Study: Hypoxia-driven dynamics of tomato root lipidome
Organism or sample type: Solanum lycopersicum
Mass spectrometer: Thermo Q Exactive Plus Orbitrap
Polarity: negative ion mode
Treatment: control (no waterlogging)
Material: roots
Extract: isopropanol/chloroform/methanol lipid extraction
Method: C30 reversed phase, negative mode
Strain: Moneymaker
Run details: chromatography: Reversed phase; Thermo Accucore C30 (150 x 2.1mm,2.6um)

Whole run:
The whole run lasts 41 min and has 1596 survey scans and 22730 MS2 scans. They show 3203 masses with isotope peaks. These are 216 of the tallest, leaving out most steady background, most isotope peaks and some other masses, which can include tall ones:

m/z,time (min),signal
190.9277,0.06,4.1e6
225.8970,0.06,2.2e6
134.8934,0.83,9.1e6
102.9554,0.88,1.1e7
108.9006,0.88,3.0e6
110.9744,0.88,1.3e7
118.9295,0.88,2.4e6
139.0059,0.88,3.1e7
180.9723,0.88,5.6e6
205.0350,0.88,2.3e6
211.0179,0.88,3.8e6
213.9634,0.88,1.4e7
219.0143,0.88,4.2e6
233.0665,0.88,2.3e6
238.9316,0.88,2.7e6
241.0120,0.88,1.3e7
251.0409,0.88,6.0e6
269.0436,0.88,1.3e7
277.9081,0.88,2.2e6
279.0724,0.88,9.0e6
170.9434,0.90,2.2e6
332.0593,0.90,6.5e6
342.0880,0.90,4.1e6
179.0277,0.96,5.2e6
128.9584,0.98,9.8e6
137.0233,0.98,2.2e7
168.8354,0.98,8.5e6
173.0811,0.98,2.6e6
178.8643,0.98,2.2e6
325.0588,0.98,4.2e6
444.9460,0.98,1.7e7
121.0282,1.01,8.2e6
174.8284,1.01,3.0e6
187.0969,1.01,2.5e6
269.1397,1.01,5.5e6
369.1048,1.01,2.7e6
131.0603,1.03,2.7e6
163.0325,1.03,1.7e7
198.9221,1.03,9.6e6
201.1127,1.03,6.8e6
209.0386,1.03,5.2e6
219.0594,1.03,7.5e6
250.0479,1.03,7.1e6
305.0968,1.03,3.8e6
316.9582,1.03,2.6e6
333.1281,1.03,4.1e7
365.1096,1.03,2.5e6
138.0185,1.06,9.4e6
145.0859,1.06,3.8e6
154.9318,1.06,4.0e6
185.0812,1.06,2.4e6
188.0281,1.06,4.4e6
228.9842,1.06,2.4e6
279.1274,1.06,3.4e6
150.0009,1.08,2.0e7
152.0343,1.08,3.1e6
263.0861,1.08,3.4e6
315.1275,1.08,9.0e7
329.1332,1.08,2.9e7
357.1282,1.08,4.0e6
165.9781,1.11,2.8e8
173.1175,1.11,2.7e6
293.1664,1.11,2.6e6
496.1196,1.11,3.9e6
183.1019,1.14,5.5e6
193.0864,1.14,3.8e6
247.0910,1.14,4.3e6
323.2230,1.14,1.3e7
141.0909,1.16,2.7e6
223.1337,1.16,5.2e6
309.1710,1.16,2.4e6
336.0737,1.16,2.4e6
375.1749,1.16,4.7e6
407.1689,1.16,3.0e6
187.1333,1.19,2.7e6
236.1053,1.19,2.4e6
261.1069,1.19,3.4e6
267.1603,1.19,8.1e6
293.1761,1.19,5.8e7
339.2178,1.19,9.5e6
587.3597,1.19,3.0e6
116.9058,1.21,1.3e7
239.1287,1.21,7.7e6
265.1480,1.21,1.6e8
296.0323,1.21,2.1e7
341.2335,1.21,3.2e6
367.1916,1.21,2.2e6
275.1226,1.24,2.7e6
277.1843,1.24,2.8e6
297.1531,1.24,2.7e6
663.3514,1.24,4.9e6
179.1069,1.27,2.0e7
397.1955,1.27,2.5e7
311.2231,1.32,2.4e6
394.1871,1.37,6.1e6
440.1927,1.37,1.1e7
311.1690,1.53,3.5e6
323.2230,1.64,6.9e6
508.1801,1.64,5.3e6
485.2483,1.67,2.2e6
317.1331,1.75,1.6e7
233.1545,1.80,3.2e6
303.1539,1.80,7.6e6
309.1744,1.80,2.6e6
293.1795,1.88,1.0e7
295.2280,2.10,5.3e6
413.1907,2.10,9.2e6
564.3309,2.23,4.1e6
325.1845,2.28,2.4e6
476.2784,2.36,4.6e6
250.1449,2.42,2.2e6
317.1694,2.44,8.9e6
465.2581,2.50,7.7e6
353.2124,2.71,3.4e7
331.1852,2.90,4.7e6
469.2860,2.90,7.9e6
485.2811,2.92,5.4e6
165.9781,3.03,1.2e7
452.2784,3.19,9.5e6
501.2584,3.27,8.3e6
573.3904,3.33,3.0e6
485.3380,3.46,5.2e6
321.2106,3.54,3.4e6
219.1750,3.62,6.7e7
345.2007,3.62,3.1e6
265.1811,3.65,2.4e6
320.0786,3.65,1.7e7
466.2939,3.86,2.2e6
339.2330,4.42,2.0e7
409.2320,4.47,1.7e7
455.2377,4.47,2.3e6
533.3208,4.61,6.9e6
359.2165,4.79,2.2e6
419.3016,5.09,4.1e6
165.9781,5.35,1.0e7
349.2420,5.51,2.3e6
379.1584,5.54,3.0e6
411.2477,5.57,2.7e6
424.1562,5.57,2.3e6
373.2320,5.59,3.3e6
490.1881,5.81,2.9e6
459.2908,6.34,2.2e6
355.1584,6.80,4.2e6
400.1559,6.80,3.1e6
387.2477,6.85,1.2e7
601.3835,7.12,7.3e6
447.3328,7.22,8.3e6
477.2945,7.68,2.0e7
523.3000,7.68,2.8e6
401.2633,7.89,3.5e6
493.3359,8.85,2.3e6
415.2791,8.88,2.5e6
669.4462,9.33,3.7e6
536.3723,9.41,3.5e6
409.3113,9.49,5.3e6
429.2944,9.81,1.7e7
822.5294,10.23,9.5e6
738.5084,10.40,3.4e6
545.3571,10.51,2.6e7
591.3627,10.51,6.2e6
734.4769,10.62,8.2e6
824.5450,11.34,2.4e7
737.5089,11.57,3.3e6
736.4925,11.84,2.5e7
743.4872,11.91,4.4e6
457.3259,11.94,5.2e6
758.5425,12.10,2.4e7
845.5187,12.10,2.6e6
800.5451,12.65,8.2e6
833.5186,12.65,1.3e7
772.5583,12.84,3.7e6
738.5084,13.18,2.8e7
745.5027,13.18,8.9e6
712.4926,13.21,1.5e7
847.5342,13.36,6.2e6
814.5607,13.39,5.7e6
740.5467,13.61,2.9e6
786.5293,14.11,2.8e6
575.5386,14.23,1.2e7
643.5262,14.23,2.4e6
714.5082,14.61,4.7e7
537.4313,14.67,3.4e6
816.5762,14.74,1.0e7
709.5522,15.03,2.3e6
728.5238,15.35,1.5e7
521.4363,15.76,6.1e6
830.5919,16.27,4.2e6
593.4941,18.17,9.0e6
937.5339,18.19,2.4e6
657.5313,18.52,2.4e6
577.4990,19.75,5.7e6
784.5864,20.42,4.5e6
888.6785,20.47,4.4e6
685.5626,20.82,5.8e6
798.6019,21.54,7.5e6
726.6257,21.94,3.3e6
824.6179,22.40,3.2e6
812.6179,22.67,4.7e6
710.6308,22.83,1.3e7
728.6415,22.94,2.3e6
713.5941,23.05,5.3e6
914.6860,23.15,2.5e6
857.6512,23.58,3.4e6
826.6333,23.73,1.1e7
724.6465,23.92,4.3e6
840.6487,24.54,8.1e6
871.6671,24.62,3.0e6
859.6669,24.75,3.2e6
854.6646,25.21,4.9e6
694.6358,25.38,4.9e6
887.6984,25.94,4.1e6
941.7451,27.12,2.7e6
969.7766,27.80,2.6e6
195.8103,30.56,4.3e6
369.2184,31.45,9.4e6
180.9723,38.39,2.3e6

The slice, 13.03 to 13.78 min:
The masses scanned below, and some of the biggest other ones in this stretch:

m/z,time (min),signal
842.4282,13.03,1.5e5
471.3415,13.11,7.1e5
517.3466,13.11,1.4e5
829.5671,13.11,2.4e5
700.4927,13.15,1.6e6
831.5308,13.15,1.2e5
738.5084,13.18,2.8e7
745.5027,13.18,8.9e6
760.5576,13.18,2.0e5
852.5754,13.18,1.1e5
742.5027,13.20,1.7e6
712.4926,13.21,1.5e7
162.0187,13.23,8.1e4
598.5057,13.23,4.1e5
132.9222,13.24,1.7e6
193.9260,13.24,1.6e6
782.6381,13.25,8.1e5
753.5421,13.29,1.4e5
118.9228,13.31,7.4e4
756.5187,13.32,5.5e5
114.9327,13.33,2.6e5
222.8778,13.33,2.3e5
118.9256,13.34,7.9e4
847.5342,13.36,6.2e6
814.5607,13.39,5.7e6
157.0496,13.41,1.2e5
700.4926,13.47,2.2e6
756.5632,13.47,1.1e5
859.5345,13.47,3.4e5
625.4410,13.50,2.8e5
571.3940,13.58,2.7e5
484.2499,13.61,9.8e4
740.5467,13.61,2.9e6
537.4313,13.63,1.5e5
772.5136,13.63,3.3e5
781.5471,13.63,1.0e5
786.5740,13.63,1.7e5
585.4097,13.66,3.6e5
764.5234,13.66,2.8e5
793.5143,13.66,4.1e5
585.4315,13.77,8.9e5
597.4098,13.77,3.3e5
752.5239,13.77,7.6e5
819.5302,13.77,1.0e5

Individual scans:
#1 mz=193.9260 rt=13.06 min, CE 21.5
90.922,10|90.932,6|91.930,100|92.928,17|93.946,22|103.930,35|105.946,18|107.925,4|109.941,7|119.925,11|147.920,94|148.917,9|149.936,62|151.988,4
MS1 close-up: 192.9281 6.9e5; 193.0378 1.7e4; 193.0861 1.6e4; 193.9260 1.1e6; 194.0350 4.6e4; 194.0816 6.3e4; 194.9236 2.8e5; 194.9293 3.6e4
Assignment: Likely inorganic or metal-containing ion.

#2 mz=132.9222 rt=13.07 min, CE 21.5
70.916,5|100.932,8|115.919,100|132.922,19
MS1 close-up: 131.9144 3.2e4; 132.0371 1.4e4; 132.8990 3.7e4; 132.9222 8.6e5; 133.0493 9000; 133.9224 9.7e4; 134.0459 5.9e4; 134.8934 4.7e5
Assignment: Likely inorganic or metal-containing ion. This scan alone may not settle the call.

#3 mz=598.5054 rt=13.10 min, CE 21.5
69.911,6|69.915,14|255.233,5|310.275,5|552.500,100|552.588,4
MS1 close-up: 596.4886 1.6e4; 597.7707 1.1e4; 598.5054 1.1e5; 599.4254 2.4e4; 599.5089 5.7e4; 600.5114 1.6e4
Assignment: The ion is C35H68NO6-. Class: Sphingolipids.
Peak assignments: 255.233 = C16H31O2- | 310.275 = C19H36NO2- | 552.500 = C34H66NO4-

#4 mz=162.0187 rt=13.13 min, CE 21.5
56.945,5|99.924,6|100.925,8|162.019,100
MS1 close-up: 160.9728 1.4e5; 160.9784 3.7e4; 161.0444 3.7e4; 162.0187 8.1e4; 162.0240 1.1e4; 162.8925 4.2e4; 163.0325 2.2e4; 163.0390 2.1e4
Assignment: Likely inorganic or metal-containing ion. This scan alone may not settle the call.

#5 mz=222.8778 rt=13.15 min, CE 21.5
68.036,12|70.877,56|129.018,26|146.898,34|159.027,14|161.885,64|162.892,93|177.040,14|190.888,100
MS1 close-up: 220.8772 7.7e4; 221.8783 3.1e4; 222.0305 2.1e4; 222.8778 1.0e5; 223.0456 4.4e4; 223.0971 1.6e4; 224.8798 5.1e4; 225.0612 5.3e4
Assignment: Likely inorganic or metal-containing ion.

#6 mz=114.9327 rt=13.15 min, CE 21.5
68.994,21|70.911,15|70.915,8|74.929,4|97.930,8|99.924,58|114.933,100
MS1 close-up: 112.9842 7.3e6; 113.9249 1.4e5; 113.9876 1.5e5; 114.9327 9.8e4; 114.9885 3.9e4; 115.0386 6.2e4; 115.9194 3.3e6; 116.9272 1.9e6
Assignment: Likely inorganic or metal-containing ion. This scan alone may not settle the call. The spectrum may be mixed.

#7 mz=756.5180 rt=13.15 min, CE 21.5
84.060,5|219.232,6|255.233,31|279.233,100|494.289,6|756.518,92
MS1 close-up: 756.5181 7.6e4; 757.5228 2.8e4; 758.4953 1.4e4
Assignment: Likely formula C41H76NO9P ([M-H]-, ion C41H75NO9P-).
Chance of each structure for C41H76NO9P [M-H]-: CCCCCC=CCC=CCCCCCCCC(=O)OC(COC(=O)CCCCCCCCCCCCCCC)COP(=O)(O)OCCNC(C)=O (in silico) 0.05 | CCCCCCC=CC=CCCCCCCCC(=O)OCC(COP(=O)(O)OCCNC(=O)CCCCCCCCCCCCCCC)OC(C)=O 0.04 | CCCCCC=CCC=CCCCCCCCC(=O)OCC(COP(=O)(O)OCCNC(C)=O)OC(=O)CCCCCCCCCCCCCCC (in silico) 0.03 | CCCCCC=CCC=CCCCCCCCC(=O)OC(COC(C)=O)COP(=O)(O)OCCNC(=O)CCCCCCCCCCCCCCC 0.03 | other 0.85
Peak assignments: 255.233 = C16H31O2- | 279.233 = C18H31O2- | 494.289 = C23H45NO8P- | 756.518 = C41H75NO9P- precursor

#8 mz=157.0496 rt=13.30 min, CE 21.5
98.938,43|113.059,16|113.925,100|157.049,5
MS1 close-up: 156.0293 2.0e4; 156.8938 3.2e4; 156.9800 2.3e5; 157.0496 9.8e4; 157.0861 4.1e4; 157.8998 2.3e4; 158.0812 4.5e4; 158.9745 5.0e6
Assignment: Likely inorganic or metal-containing ion. The spectrum may be mixed.

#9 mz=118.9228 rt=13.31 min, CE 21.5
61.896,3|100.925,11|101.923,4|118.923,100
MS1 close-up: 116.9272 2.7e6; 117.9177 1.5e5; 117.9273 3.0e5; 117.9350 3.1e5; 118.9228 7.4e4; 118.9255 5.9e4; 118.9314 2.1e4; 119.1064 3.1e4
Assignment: Likely inorganic or metal-containing ion. This scan alone may not settle the call. The spectrum may be mixed.

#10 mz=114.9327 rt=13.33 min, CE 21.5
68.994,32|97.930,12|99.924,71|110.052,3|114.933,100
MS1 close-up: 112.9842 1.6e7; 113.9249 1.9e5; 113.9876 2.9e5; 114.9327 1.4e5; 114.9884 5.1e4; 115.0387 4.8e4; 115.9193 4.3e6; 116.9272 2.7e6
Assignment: Likely inorganic or metal-containing ion. This scan alone may not settle the call.

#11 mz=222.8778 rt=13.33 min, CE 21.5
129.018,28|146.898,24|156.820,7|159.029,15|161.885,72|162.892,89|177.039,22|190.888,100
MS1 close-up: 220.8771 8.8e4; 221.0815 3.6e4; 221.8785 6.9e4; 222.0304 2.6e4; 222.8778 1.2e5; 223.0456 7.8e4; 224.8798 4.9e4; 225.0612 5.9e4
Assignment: Likely inorganic or metal-containing ion.

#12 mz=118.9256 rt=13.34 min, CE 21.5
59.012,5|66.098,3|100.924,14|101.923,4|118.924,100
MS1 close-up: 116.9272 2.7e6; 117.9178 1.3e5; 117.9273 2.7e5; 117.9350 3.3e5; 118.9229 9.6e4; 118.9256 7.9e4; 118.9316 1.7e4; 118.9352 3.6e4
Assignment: Likely inorganic or metal-containing ion. This scan alone may not settle the call. The spectrum may be mixed.

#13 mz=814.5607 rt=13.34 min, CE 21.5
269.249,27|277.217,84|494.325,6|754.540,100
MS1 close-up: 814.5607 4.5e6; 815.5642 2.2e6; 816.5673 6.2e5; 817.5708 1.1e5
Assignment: Fragments are those of a phosphatidylcholine. Mass fits PC 17:0_18:3, C43H80NO8P, as [M+HCOO]-.
Peak assignments: 269.249 = C17H33O2- | 277.217 = C18H29O2- | 494.325 = C24H49NO7P- | 754.540 = C42H77NO8P-

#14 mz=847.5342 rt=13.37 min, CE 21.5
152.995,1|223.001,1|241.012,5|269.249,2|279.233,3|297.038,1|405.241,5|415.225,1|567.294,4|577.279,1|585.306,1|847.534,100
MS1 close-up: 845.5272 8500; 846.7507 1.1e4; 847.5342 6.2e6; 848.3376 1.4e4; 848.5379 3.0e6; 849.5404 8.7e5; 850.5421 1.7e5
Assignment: Level 3: PI 17:0_18:2 | C44H81O13P | [M-H]-. Chain lengths come from the fragments; sn-positions and double-bond positions are open.
Peak assignments: 223.001 = C6H8O7P- | 241.012 = C6H10O8P- | 269.249 = C17H33O2- | 279.233 = C18H31O2- | 297.038 = C9H14O9P- | 405.241 = C20H38O6P- | 415.225 = C21H36O6P- | 567.294 = C26H48O11P- | 577.279 = C27H46O11P- | 847.534 = C44H80O13P- precursor

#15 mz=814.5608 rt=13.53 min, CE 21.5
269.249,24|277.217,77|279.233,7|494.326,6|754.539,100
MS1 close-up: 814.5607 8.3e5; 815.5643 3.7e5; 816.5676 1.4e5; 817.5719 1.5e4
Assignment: Fragments are those of a phosphatidylcholine. Mass fits PC 17:0_18:3, C43H80NO8P, as [M+HCOO]-.
Peak assignments: 269.249 = C17H33O2- | 277.217 = C18H29O2- | 279.233 = C18H31O2- | 494.326 = C24H49NO7P- | 754.539 = C42H77NO8P-

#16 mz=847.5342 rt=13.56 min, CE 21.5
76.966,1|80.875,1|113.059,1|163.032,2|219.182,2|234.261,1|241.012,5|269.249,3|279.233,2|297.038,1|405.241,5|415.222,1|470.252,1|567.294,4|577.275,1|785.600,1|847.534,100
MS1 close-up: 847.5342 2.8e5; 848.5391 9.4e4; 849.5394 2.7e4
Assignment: phosphatidylinositol; PI 17:0_18:2; C44H81O13P; [M-H]-. Chain lengths come from the fragments; sn-positions and double-bond positions are open.
Peak assignments: 241.012 = C6H10O8P- | 269.249 = C17H33O2- | 279.233 = C18H31O2- | 297.038 = C9H14O9P- | 405.241 = C20H38O6P- | 470.252 = C24H38O9-• | 567.294 = C26H48O11P- | 847.534 = C44H80O13P- precursor

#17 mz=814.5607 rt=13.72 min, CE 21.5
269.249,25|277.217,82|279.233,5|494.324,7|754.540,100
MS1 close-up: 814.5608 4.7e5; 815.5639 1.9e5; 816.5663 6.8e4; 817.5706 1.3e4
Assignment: PC 17:0_18:3, C43H80NO8P, [M+HCOO]-; phosphatidylcholine by its class-specific fragments. Chain lengths come from the fragments; sn-positions and double-bond positions are open.
Peak assignments: 269.249 = C17H33O2- | 277.217 = C18H29O2- | 279.233 = C18H31O2- | 494.324 = C24H49NO7P- | 754.540 = C42H77NO8P-

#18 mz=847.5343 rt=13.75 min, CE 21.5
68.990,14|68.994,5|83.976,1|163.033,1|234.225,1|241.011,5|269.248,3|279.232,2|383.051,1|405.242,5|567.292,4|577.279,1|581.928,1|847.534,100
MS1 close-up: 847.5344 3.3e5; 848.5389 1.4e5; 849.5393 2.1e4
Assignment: phosphatidylinositol; PI 17:0_18:2; C44H81O13P; [M-H]-. Double-bond positions are not determined.
Peak assignments: 241.011 = C6H10O8P- | 269.248 = C17H33O2- | 279.232 = C18H31O2- | 405.242 = C20H38O6P- | 567.292 = C26H48O11P- | 577.279 = C27H46O11P- | 847.534 = C44H80O13P- precursor

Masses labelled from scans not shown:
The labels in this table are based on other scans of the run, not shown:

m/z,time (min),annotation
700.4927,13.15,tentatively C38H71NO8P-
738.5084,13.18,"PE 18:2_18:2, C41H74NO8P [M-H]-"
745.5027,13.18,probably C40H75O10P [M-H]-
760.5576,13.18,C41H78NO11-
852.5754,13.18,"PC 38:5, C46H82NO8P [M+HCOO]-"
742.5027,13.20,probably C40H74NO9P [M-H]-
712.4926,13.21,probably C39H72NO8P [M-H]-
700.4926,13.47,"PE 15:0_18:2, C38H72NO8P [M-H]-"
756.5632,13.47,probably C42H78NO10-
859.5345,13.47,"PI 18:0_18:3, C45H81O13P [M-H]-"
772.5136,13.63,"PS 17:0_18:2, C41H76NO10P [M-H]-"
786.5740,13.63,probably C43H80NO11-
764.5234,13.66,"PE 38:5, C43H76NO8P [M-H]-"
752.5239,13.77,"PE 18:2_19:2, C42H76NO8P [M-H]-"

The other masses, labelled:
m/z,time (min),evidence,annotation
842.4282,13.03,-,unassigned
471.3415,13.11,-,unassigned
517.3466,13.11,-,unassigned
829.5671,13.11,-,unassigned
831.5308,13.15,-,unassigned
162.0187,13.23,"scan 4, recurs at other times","probably an inorganic or metal-containing ion (perhaps background, or a peak's tail)"
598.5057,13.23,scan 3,C35H68NO6-
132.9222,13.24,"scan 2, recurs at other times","probably an inorganic or metal-containing ion (perhaps background, or a peak's tail)"
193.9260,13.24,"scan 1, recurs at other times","probably an inorganic or metal-containing ion (perhaps background, or a peak's tail)"
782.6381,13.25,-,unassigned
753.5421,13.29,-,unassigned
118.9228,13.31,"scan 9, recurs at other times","probably an inorganic or metal-containing ion (perhaps background, or a peak's tail)"
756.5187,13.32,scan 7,probably C41H76NO9P [M-H]-
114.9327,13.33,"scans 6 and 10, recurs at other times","probably an inorganic or metal-containing ion (perhaps background, or a peak's tail)"
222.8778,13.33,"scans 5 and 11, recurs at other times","probably an inorganic or metal-containing ion (perhaps background, or a peak's tail)"
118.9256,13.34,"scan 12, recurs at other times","probably an inorganic or metal-containing ion (perhaps background, or a peak's tail)"
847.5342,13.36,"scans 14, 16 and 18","PI 17:0_18:2, C44H81O13P [M-H]-"
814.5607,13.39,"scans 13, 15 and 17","PC 17:0_18:3, C43H80NO8P [M+HCOO]-"
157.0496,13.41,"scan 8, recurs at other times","probably an inorganic or metal-containing ion (perhaps background, or a peak's tail)"
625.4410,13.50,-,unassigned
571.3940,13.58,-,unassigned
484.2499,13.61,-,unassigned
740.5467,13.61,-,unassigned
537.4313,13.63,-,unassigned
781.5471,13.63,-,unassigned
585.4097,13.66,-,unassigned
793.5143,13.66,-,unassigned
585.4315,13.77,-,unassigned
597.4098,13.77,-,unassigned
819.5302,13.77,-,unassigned